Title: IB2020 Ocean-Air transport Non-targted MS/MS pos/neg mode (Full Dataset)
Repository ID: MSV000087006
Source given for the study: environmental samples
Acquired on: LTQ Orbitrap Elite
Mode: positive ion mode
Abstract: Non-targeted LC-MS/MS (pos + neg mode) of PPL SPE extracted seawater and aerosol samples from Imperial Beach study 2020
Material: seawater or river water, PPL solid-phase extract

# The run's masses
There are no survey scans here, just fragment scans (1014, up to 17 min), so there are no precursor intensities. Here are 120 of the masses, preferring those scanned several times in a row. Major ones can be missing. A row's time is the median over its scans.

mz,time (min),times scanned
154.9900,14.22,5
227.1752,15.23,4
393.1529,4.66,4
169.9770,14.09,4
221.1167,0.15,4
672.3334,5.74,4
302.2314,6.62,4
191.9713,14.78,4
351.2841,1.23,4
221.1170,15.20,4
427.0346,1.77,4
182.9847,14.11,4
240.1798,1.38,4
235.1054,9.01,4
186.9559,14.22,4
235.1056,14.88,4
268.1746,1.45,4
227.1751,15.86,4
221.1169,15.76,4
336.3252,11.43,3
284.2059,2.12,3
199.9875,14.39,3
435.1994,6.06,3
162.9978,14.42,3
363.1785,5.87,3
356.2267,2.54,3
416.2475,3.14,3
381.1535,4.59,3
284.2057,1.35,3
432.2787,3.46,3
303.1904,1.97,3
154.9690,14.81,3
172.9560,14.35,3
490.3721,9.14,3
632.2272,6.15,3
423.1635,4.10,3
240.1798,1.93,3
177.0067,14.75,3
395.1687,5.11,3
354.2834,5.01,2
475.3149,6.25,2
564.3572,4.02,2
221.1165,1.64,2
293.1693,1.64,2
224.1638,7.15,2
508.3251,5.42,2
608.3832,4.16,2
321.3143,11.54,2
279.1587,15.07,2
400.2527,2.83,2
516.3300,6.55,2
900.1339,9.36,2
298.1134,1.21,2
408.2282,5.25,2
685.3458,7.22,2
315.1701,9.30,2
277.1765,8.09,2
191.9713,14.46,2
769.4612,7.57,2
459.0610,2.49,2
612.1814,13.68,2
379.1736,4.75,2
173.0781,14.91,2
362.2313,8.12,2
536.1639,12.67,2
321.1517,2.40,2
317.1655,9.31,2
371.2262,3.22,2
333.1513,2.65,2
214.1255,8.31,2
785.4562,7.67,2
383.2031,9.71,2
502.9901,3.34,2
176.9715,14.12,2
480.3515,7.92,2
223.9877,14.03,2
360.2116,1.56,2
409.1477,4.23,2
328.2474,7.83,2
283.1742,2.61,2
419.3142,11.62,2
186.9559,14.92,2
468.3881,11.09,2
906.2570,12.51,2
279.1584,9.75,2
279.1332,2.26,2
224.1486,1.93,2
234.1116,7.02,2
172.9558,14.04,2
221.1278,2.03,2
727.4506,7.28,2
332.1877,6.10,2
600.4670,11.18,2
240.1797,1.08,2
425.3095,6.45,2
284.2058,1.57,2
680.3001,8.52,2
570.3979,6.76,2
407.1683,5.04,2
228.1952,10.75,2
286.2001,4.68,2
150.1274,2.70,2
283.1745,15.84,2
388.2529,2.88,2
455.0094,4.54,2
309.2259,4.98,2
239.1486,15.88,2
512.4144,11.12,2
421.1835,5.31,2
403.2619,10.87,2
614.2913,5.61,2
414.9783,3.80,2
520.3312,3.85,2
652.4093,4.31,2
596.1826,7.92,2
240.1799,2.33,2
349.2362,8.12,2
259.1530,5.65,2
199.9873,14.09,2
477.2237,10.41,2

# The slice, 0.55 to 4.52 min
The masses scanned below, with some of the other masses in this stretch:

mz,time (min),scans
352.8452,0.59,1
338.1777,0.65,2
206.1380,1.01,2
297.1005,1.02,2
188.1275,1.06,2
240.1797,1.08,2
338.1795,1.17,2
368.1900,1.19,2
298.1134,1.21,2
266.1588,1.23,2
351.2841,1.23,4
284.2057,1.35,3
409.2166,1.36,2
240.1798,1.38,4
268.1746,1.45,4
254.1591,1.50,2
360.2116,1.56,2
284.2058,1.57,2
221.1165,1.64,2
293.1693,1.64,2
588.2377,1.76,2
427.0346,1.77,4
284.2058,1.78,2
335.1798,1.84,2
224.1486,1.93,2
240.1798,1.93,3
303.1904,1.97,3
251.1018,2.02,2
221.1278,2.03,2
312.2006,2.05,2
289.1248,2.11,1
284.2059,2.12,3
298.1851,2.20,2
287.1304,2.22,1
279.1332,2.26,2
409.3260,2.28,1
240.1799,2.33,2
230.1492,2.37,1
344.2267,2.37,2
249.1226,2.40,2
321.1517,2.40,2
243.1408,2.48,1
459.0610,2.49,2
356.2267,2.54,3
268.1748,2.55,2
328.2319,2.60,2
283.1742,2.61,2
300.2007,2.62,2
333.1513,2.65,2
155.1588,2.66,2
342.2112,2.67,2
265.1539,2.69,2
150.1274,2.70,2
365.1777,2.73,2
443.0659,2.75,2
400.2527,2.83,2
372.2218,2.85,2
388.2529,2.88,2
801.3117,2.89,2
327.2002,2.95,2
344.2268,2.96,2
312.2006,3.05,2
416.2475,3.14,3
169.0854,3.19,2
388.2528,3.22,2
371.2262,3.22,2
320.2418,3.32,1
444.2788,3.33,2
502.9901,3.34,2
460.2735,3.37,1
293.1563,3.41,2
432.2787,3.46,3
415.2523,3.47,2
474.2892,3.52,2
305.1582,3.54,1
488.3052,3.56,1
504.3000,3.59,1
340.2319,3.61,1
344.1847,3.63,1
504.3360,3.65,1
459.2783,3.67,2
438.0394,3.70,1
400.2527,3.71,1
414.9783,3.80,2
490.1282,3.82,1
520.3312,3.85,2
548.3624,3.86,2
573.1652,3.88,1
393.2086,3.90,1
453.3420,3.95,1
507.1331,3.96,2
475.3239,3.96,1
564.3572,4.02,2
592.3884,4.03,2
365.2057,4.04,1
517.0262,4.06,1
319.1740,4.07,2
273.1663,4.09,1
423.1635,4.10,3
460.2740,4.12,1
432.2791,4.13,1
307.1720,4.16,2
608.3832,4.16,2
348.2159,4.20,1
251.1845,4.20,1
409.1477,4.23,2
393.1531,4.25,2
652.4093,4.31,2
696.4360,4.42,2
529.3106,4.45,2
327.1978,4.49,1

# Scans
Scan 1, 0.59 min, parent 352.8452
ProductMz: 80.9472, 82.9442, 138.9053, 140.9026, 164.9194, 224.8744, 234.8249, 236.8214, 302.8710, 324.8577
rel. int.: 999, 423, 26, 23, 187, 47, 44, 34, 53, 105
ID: Reads as inorganic or metal-containing ion.

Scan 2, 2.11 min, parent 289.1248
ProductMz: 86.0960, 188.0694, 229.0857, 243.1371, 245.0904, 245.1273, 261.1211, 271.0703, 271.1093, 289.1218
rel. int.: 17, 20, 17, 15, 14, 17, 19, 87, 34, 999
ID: Fragments with one fitting formula: 86.0960 C5H12N+. Possible markers: 86.0960 (leucine or isoleucine immonium).

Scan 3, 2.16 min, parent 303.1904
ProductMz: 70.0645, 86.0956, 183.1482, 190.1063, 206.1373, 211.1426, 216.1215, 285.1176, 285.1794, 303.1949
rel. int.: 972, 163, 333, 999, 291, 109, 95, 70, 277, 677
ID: Ion C14H27N2O5+, likely [M+H]+ of C14H26N2O5; structure open. Class: Carboxylic acids and derivatives.
Peak assignments:
- 70.0645 = C4H8N+
- 86.0956 = C5H12N+
- 183.1482 = C10H19N2O+
- 190.1063 = C8H16NO4+
- 206.1373 = C9H20NO4+ (C5H7NO lost)
- 211.1426 = C11H19N2O2+ (C3H8O3 lost)
- 216.1215 = C10H18NO4+ (C4H9NO lost)
- 285.1794 = C14H25N2O4+ (H2O lost)

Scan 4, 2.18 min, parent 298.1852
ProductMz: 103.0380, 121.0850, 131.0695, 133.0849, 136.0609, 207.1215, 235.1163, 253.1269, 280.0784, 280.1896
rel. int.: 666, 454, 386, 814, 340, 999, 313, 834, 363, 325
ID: Ion C12H28NO7+, likely [M+NH4]+ of C12H24O7; structure open.
Candidates for C12H24O7 [M+NH4]+, with the chance of each:
- CCOC(=O)COCCOCCOCCOCCO: 0.26
- something else: 0.74
Peak assignments:
- 103.0380 = C4H7O3+
- 121.0850 = C5H13O3+
- 131.0695 = C6H11O3+
- 133.0849 = C6H13O3+
- 207.1215 = C9H19O5+ (C3H9NO2 lost)
- 235.1163 = C10H19O6+
- 253.1269 = C10H21O7+ (C2H7N lost)

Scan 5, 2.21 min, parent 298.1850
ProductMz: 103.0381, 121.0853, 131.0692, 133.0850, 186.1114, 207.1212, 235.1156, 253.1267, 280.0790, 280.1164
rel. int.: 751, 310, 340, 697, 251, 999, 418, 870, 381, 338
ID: The ion is C12H28NO7+.
Peak assignments:
- 103.0381 = C4H7O3+
- 121.0853 = C5H13O3+
- 131.0692 = C6H11O3+
- 133.0850 = C6H13O3+
- 186.1114 = C9H16NO3+
- 207.1212 = C9H19O5+ (C3H9NO2 lost)
- 235.1156 = C10H19O6+
- 253.1267 = C10H21O7+ (C2H7N lost)

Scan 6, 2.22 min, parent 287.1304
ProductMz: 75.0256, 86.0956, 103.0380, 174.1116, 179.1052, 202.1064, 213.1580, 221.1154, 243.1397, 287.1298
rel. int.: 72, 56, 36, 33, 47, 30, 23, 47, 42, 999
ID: Losses from the precursor: CO2 to 243.1397. Fragments with one fitting formula: 103.0380 C4H7O3+, 86.0956 C5H12N+. Possible markers: 86.0956 (leucine or isoleucine immonium).

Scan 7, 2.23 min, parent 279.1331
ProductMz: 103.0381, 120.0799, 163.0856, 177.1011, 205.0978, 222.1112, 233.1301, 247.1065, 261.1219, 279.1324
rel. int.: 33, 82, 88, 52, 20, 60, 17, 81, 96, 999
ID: Ion formula probably C14H19N2O4+.
Peak assignments:
- 103.0381 = C4H7O3+
- 120.0799 = C8H10N+
- 163.0856 = C9H11N2O+
- 177.1011 = C10H13N2O+
- 222.1112 = C12H16NO3+ (C2H3NO lost)
- 247.1065 = C13H15N2O3+ (CH4O lost)
- 261.1219 = C14H17N2O3+ (H2O lost)
- 279.1324 = C14H19N2O4+ precursor

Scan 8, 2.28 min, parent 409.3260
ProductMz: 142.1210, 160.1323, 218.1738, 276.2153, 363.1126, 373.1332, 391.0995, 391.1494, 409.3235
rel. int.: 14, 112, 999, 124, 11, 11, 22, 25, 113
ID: Ion C20H45N2O6+, likely [M+H]+ of C20H44N2O6; structure open.
Candidates for C20H44N2O6 [M+H]+, with the chance of each:
- CC(O)COC(C)CN(CCN(CC(C)O)CC(C)OCC(C)O)CC(C)O (in silico): 0.10
- something else: 0.90
Peak assignments:
- 160.1323 = C8H18NO2+
- 218.1738 = C11H24NO3+
- 276.2153 = C14H30NO4+
- 409.3235 = C20H45N2O6+ precursor

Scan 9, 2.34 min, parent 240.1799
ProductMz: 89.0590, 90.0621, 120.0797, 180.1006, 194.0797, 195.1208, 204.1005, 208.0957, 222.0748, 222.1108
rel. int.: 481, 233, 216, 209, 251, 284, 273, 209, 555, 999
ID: Ion formula probably C10H26NO5+. The call may need more than this one scan.

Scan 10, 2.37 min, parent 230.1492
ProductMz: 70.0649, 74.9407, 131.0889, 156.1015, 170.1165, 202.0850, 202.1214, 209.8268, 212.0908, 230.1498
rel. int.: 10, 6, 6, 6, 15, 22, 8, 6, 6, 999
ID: Fragments with one fitting formula: 170.1165 C9H16NO2+, 70.0649 C4H8N+. Possible markers: 70.0649 (proline immonium).

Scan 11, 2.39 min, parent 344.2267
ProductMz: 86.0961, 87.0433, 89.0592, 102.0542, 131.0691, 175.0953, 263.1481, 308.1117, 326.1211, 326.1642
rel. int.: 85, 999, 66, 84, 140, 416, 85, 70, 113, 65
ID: Likely heptaethylene glycol, OCCOCCOCCOCCOCCOCCOCCO (C14H30O8, [M+NH4]+). Class: Organooxygen compounds.
Candidates for C14H30O8 [M+NH4]+, with the chance of each:
- heptaethylene glycol, OCCOCCOCCOCCOCCOCCOCCO: 0.78
- something else: 0.22
Peak assignments:
- 87.0433 = C4H7O2+
- 89.0592 = C4H9O2+
- 131.0691 = C6H11O3+
- 175.0953 = C8H15O4+
- 263.1481 = C12H23O6+

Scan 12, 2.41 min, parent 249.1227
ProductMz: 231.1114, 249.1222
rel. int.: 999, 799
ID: Ion C13H17N2O3+, likely [M+H]+ of C13H16N2O3; structure open. This scan alone may not settle the call.
Peak assignments:
- 231.1114 = C13H15N2O2+ (H2O lost)
- 249.1222 = C13H17N2O3+ precursor

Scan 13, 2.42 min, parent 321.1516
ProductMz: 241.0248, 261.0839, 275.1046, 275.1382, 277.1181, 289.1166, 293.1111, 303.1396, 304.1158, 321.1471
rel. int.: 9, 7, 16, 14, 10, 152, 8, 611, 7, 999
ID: Ion formula probably C17H22NO5+. The selected precursor is its M+1 isotope peak.

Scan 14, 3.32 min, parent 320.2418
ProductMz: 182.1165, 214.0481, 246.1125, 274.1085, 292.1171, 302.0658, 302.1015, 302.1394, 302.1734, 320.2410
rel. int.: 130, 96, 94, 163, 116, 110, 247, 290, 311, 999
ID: No confident match or formula.

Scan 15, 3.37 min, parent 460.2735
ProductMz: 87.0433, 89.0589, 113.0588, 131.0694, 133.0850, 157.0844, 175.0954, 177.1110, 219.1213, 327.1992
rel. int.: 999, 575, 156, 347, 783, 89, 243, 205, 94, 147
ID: Ion C19H42NO11+, likely [M+NH4]+ of C19H38O11; structure open.
Candidates for C19H38O11 [M+NH4]+, with the chance of each:
- O=C(O)CCOCCOCCOCCOCCOCCOCCOCCOCCO: 0.33
- COC(=O)COCCOCCOCCOCCOCCOCCOCCOCCO: 0.08
- something else: 0.59
Peak assignments:
- 87.0433 = C4H7O2+
- 89.0589 = C4H9O2+
- 113.0588 = C6H9O2+
- 131.0694 = C6H11O3+
- 133.0850 = C6H13O3+
- 157.0844 = C8H13O3+
- 175.0954 = C8H15O4+
- 177.1110 = C8H17O4+
- 219.1213 = C10H19O5+
- 327.1992 = C14H31O8+

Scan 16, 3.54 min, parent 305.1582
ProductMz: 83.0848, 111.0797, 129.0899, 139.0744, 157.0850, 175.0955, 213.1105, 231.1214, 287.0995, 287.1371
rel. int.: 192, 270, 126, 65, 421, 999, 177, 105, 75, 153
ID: Ranked ion formulas (unconfirmed): C14H25O7+, score 0.59. Top candidate: [M+H]+ of C14H24O7. If C14H25O7+: fragment formulas: 231.1214 C11H19O5+, 213.1105 C11H17O4+, 175.0955 C8H15O4+, 157.0850 C8H13O3+, 139.0744 C8H11O2+, 129.0899 C7H13O2+, 111.0797 C7H11O+, 83.0848 C6H11+.

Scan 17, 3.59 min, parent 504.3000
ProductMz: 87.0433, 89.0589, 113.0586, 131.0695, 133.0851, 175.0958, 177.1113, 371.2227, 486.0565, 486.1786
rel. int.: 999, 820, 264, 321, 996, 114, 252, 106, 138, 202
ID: Ion C21H46NO12+, likely [M+NH4]+ of C21H42O12; structure open.
Candidates for C21H42O12 [M+NH4]+, with the chance of each:
- O=C(O)CCOCCOCCOCCOCCOCCOCCOCCOCCOCCO: 0.13
- COC(=O)COCCOCCOCCOCCOCCOCCOCCOCCOCCO: 0.12
- something else: 0.75
Peak assignments:
- 87.0433 = C4H7O2+
- 89.0589 = C4H9O2+
- 113.0586 = C6H9O2+
- 131.0695 = C6H11O3+
- 133.0851 = C6H13O3+
- 175.0958 = C8H15O4+
- 177.1113 = C8H17O4+

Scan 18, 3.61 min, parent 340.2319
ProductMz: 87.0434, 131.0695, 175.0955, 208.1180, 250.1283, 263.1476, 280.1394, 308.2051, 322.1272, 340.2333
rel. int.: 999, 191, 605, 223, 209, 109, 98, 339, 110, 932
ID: Ion formula probably C15H34NO7+. This scan alone may not settle the call.
Peak assignments:
- 87.0434 = C4H7O2+
- 131.0695 = C6H11O3+
- 175.0955 = C8H15O4+
- 263.1476 = C12H23O6+
- 308.2051 = C14H30NO6+ (CH4O lost)
- 340.2333 = C15H34NO7+ precursor

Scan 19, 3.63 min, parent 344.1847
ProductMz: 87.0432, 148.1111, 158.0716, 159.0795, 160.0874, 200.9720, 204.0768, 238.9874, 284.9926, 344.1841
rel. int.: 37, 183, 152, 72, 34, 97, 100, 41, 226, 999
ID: Fragments with one fitting formula: 148.1111 C10H14N+, 87.0432 C4H7O2+.

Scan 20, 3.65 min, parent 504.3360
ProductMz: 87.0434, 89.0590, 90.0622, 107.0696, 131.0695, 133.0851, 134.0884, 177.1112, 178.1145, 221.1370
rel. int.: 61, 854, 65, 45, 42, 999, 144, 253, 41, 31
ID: [M+NH4]+ of C22H46O11; best candidate, uncertain: CCOCCOCCOCCOCCOCCOCCOCCOCCOCCOCCO. Class: Organooxygen compounds.
Candidates for C22H46O11 [M+NH4]+, with the chance of each:
- CCOCCOCCOCCOCCOCCOCCOCCOCCOCCOCCO: 0.63
- OCCOCCOCCOCCOCCCCOCCOCCOCCOCCOCCO: 0.03
- something else: 0.34
Peak assignments:
- 87.0434 = C4H7O2+
- 89.0590 = C4H9O2+
- 107.0696 = C4H11O3+
- 131.0695 = C6H11O3+
- 133.0851 = C6H13O3+
- 177.1112 = C8H17O4+

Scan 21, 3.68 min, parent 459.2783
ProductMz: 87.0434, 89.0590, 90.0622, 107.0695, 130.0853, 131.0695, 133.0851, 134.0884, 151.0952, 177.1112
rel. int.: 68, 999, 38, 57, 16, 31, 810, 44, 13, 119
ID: Likely decaethylene glycol, OCCOCCOCCOCCOCCOCCOCCOCCOCCOCCO (C20H42O11, [M+H]+). Class: Organooxygen compounds.
Candidates for C20H42O11 [M+H]+, with the chance of each:
- decaethylene glycol, OCCOCCOCCOCCOCCOCCOCCOCCOCCOCCO: 0.72
- something else: 0.28
Peak assignments:
- 87.0434 = C4H7O2+
- 89.0590 = C4H9O2+
- 107.0695 = C4H11O3+
- 133.0851 = C6H13O3+
- 177.1112 = C8H17O4+

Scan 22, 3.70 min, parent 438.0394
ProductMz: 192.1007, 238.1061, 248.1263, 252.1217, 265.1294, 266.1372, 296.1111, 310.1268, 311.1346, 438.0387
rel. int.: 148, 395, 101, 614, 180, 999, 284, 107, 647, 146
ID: Unknown.

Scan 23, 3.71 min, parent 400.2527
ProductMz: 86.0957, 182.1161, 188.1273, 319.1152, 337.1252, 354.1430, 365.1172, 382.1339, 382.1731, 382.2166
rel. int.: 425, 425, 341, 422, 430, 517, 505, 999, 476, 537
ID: Fragments with one fitting formula: 86.0957 C5H12N+. Possible markers: 86.0957 (leucine or isoleucine immonium).

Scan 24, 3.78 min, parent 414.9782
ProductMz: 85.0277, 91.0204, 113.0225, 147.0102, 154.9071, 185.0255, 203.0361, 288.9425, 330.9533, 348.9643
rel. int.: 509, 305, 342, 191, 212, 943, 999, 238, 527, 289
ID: Fragments with one fitting formula: 113.0225 C5H5O3+, 85.0277 C4H5O2+.

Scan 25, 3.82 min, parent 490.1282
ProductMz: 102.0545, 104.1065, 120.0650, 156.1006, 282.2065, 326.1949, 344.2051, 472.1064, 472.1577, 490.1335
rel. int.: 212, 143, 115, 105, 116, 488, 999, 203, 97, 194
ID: Fragments with one fitting formula: 156.1006 C8H14NO2+, 120.0650 C4H10NO3+, 104.1065 C5H14NO+, 102.0545 C4H8NO2+.

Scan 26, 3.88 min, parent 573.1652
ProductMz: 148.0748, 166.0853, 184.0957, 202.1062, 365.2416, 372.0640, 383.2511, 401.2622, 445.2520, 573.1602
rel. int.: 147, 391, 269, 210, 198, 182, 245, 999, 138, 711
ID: Fragments with one fitting formula: 166.0853 C9H12NO2+.

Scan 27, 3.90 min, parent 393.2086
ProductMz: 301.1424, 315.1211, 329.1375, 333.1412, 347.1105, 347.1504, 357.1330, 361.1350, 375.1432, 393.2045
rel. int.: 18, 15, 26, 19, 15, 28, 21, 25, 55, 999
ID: Not annotated.

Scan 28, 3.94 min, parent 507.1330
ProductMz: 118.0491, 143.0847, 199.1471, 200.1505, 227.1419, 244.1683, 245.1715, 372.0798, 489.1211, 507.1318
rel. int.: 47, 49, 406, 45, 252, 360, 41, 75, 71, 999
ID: Losses from the precursor: H2O to 489.1211. Fragments with one fitting formula: 143.0847 C11H11+, 118.0491 C4H8NO3+.

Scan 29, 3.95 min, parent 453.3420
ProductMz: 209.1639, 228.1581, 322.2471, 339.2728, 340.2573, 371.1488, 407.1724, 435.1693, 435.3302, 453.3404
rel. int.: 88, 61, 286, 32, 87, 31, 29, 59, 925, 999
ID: Ion C24H45N4O4+, likely [M+H]+ of C24H44N4O4; structure open.
Candidates for C24H44N4O4 [M+H]+, with the chance of each:
- O=C1CCCCCNC(=O)CCCCCNC(=O)CCCCCNC(=O)CCCCCN1: 0.34
- CC1CCCC(=O)NCCCCCC(=O)NCCCCCC(=O)NCCCCCC(=O)N1 (in silico): 0.05
- something else: 0.61
Peak assignments:
- 209.1639 = C12H21N2O+
- 228.1581 = C12H22NO3+
- 322.2471 = C18H32N3O2+
- 340.2573 = C18H34N3O3+
- 435.3302 = C24H43N4O3+ (H2O lost)
- 453.3404 = C24H45N4O4+ precursor

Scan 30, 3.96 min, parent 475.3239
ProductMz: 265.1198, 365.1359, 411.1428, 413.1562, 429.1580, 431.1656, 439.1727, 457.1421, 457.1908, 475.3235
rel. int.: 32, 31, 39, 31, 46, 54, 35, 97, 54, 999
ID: Comes out with scan 29, and together they fit one molecule, C24H44N4O4, as [M+H]+ there and [M+Na]+ here. So this ion is probably C24H44N4NaO4+.

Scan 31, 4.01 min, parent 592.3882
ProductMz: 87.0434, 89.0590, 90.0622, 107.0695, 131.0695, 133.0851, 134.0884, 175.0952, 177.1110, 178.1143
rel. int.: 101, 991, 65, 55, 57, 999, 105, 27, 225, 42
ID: Ion C26H58NO13+, likely [M+NH4]+ of C26H54O13; structure open. Class: Organooxygen compounds.
Candidates for C26H54O13 [M+NH4]+, with the chance of each:
- CCOCCOCCOCCOCCOCCOCCOCCOCCOCCOCCOCCOCCO: 0.43
- OCCOCCOCCOCCOCCOCCCCOCCOCCOCCOCCOCCOCCO: 0.05
- something else: 0.52
Peak assignments:
- 87.0434 = C4H7O2+
- 89.0590 = C4H9O2+
- 107.0695 = C4H11O3+
- 131.0695 = C6H11O3+
- 133.0851 = C6H13O3+
- 177.1110 = C8H17O4+

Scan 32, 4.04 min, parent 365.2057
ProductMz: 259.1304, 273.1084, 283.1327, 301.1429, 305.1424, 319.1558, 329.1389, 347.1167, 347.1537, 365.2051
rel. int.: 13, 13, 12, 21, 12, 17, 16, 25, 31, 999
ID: Ion formula probably C19H29N2O5+. Another ion of the same compound would help confirm this.

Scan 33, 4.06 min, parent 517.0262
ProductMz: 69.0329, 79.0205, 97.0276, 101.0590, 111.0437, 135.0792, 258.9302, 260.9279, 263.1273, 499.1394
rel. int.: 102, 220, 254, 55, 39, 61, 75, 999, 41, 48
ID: Fragments with one fitting formula: 135.0792 C9H11O+, 101.0590 C5H9O2+, 97.0276 C5H5O2+, 69.0329 C4H5O+.

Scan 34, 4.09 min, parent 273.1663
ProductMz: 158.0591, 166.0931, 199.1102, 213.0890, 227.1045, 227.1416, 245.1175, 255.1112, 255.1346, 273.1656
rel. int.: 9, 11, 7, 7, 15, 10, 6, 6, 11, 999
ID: The ion is C12H26NaO5+. Another ion of the same compound would help confirm this.

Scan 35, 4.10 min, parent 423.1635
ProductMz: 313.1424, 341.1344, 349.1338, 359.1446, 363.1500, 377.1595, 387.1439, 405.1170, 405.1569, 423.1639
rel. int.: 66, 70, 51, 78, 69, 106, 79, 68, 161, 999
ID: The ion is C21H27O9+. This scan alone may not settle the call.

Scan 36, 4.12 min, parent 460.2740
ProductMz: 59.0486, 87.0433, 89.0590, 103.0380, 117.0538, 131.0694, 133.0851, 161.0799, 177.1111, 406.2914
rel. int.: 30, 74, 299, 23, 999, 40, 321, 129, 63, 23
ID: Likely COC(=O)COCCOCCOCCOCCOCCOCCOCCOCCO (C19H38O11, [M+NH4]+). Class: Carboxylic acids and derivatives.
Candidates for C19H38O11 [M+NH4]+, with the chance of each:
- COC(=O)COCCOCCOCCOCCOCCOCCOCCOCCO: 0.74
- O=C(O)CCOCCOCCOCCOCCOCCOCCOCCOCCO: 0.05
- something else: 0.21
Peak assignments:
- 87.0433 = C4H7O2+
- 89.0590 = C4H9O2+
- 117.0538 = C5H9O3+
- 133.0851 = C6H13O3+
- 161.0799 = C7H13O4+
- 177.1111 = C8H17O4+

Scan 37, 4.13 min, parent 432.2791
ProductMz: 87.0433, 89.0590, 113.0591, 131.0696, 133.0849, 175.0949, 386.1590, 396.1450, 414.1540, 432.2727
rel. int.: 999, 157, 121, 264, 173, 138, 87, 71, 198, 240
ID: [M+NH4]+ of C18H38O10; best candidate, uncertain: Nonaethylene glycol, OCCOCCOCCOCCOCCOCCOCCOCCOCCO. Class: Organooxygen compounds.
Candidates for C18H38O10 [M+NH4]+, with the chance of each:
- Nonaethylene glycol, OCCOCCOCCOCCOCCOCCOCCOCCOCCO: 0.60
- something else: 0.40
Peak assignments:
- 87.0433 = C4H7O2+
- 89.0590 = C4H9O2+
- 113.0591 = C6H9O2+
- 131.0696 = C6H11O3+
- 133.0849 = C6H13O3+
- 175.0949 = C8H15O4+
- 432.2727 = C18H42NO10+ precursor

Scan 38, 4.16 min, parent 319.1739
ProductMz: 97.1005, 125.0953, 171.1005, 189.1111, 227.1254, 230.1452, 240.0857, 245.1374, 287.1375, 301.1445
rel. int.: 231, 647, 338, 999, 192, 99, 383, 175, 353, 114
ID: Fragments with one fitting formula: 171.1005 C9H15O3+, 125.0953 C8H13O+, 97.1005 C7H13+.

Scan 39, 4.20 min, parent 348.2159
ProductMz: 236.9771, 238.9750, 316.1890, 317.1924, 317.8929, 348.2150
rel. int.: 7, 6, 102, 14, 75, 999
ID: Ion formula probably C20H30NO4+.
Peak assignments:
- 316.1890 = C19H26NO3+ (CH4O lost)
- 348.2150 = C20H30NO4+ precursor

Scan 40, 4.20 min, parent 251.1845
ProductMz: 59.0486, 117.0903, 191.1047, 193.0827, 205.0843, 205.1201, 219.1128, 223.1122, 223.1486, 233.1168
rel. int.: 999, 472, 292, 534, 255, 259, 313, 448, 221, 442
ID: Ion formula probably C12H27O5+.

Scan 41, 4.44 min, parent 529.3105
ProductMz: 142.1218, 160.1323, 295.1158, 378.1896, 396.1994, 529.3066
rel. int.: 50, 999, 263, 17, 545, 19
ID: Ranked ion formulas (unconfirmed): C26H45N2O9+, score 0.56. If C26H45N2O9+: assigned product ions: 396.1994 C20H30NO7+, 295.1158 C15H19O6+, 160.1323 C8H18NO2+, 142.1218 C8H16NO+.

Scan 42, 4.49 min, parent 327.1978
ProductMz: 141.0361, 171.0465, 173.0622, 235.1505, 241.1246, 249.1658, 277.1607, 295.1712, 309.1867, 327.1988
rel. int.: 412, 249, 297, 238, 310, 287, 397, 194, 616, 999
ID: Losses from the precursor: H2O to 309.1867, CH4O to 295.1712.

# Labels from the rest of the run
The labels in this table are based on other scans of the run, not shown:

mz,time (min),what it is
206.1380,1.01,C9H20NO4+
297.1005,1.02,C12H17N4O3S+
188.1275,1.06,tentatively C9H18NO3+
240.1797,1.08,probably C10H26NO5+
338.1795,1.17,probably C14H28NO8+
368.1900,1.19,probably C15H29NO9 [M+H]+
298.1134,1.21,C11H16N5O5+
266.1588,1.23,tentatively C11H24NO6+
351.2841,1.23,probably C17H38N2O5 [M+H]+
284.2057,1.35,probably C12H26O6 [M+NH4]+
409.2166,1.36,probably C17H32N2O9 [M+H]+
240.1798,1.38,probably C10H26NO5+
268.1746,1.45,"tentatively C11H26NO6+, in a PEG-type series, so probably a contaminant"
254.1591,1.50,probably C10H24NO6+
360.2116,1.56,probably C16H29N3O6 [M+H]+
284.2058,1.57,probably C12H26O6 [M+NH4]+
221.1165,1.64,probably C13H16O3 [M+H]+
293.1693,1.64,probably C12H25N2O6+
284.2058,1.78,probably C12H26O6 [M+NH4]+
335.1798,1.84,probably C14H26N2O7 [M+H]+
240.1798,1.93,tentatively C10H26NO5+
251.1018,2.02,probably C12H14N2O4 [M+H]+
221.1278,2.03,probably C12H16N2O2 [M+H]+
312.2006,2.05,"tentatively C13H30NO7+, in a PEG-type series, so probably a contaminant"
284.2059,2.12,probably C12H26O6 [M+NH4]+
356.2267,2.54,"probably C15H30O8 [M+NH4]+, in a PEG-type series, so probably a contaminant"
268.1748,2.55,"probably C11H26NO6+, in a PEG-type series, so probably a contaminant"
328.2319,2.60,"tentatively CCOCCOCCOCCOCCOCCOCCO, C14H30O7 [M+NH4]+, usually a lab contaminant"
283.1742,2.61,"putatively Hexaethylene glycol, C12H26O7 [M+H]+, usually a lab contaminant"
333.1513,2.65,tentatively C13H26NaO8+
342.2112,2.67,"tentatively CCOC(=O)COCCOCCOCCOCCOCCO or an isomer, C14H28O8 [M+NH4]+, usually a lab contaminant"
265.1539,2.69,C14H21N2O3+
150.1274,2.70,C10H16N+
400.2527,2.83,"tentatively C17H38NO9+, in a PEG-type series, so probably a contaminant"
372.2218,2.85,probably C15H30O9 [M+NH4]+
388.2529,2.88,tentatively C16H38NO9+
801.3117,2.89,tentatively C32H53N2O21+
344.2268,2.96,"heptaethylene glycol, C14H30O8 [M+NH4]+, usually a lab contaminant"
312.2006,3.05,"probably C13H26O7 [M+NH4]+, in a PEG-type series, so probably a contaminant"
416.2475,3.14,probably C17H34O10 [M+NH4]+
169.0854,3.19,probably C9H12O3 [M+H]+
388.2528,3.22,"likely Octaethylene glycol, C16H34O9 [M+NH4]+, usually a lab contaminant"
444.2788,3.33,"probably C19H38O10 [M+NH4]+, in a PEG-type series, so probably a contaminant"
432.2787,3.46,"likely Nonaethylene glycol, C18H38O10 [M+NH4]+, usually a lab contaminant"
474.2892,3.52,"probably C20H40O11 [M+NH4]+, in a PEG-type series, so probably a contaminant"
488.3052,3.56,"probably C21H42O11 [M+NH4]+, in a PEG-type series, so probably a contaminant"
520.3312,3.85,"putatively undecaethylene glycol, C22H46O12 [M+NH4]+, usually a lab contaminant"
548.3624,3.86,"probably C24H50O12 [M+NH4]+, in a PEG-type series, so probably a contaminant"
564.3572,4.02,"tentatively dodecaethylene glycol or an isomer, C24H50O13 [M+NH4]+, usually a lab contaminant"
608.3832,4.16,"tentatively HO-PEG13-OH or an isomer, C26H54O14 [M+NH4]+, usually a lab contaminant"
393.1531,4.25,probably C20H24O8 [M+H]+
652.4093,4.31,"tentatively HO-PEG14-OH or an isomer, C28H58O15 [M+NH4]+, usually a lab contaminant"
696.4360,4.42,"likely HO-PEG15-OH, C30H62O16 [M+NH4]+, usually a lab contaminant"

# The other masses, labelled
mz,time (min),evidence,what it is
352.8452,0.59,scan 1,probably an inorganic or metal-containing ion
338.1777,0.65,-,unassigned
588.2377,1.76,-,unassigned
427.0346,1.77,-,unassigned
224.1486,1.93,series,"probably a PEG-type polymer or detergent, one of a series with steps of C2H4O"
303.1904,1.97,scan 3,probably C14H26N2O5 [M+H]+
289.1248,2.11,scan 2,unassigned
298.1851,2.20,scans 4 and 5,"probably C12H24O7 [M+NH4]+, in a PEG-type series, so probably a contaminant"
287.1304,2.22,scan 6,unassigned
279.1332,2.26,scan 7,tentatively C14H19N2O4+
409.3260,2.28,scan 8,probably C20H44N2O6 [M+H]+
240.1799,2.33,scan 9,tentatively C10H26NO5+
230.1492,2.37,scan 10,unassigned
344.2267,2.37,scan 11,"likely heptaethylene glycol, C14H30O8 [M+NH4]+, usually a lab contaminant"
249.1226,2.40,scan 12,probably C13H16N2O3 [M+H]+
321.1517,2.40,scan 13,perhaps an isotope peak of C17H22NO5+
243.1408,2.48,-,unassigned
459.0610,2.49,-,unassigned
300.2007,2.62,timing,"probably [M+NH4]+ of the molecule that gives 283.1742 (putatively Hexaethylene glycol), usually a lab contaminant"
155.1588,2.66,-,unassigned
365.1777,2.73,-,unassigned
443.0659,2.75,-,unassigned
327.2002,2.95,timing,"probably [M+H]+ of the molecule that gives 344.2268 (heptaethylene glycol), usually a lab contaminant"
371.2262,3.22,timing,"probably [M+H]+ of the molecule that gives 388.2528 (likely Octaethylene glycol), usually a lab contaminant"
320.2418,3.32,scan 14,unassigned
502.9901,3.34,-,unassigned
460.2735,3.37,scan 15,probably C19H38O11 [M+NH4]+
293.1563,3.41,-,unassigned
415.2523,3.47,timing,"probably [M+H]+ of the molecule that gives 432.2787 (likely Nonaethylene glycol), usually a lab contaminant"
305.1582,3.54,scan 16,unassigned
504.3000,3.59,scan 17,probably C21H42O12 [M+NH4]+
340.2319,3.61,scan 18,tentatively C15H34NO7+
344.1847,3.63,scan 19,unassigned
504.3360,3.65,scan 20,"tentatively CCOCCOCCOCCOCCOCCOCCOCCOCCOCCOCCO, C22H46O11 [M+NH4]+, usually a lab contaminant"
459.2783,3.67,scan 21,"likely decaethylene glycol, C20H42O11 [M+H]+, usually a lab contaminant"
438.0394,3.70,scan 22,unassigned
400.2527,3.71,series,"probably a PEG-type polymer or detergent, one of a series with steps of C2H4O"
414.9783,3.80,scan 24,unassigned
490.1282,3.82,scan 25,unassigned
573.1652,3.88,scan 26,unassigned
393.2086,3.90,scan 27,unassigned
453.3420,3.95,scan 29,probably C24H44N4O4 [M+H]+
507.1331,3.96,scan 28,unassigned
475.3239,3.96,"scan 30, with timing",probably [M+Na]+ of the molecule that gives 453.3420 (C24H44N4O4)
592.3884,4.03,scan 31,"probably C26H54O13 [M+NH4]+, in a PEG-type series, so probably a contaminant"
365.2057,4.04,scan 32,tentatively C19H29N2O5+
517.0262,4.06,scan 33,unassigned
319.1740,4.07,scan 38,unassigned
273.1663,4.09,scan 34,probably C12H26NaO5+
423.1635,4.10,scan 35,probably C21H27O9+
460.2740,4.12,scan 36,"likely COC(=O)COCCOCCOCCOCCOCCOCCOCCOCCO, C19H38O11 [M+NH4]+, usually a lab contaminant"
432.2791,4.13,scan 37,"tentatively Nonaethylene glycol, C18H38O10 [M+NH4]+, usually a lab contaminant"
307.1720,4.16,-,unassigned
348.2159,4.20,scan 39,tentatively C20H30NO4+
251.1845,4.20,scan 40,tentatively C12H27O5+
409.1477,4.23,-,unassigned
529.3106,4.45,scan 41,unassigned
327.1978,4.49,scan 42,unassigned

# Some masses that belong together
- At 2.61 min, 2 masses probably come from one molecule, putatively Hexaethylene glycol (C12H26O7), usually a lab contaminant: 283.1742 [M+H]+ and 300.2007 [M+NH4]+.
- At 2.96 min, 2 masses probably come from one molecule, heptaethylene glycol (C14H30O8), usually a lab contaminant: 344.2268 [M+NH4]+ and 327.2002 [M+H]+.
- At 3.22 min, 2 masses probably come from one molecule, likely Octaethylene glycol (C16H34O9), usually a lab contaminant: 388.2528 [M+NH4]+ and 371.2262 [M+H]+.
- At 3.46 min, 2 masses probably come from one molecule, likely Nonaethylene glycol (C18H38O10), usually a lab contaminant: 432.2787 [M+NH4]+ and 415.2523 [M+H]+.
- At 3.95 min, 2 masses probably come from one molecule, C24H44N4O4: 453.3420 [M+H]+ and 475.3239 [M+Na]+.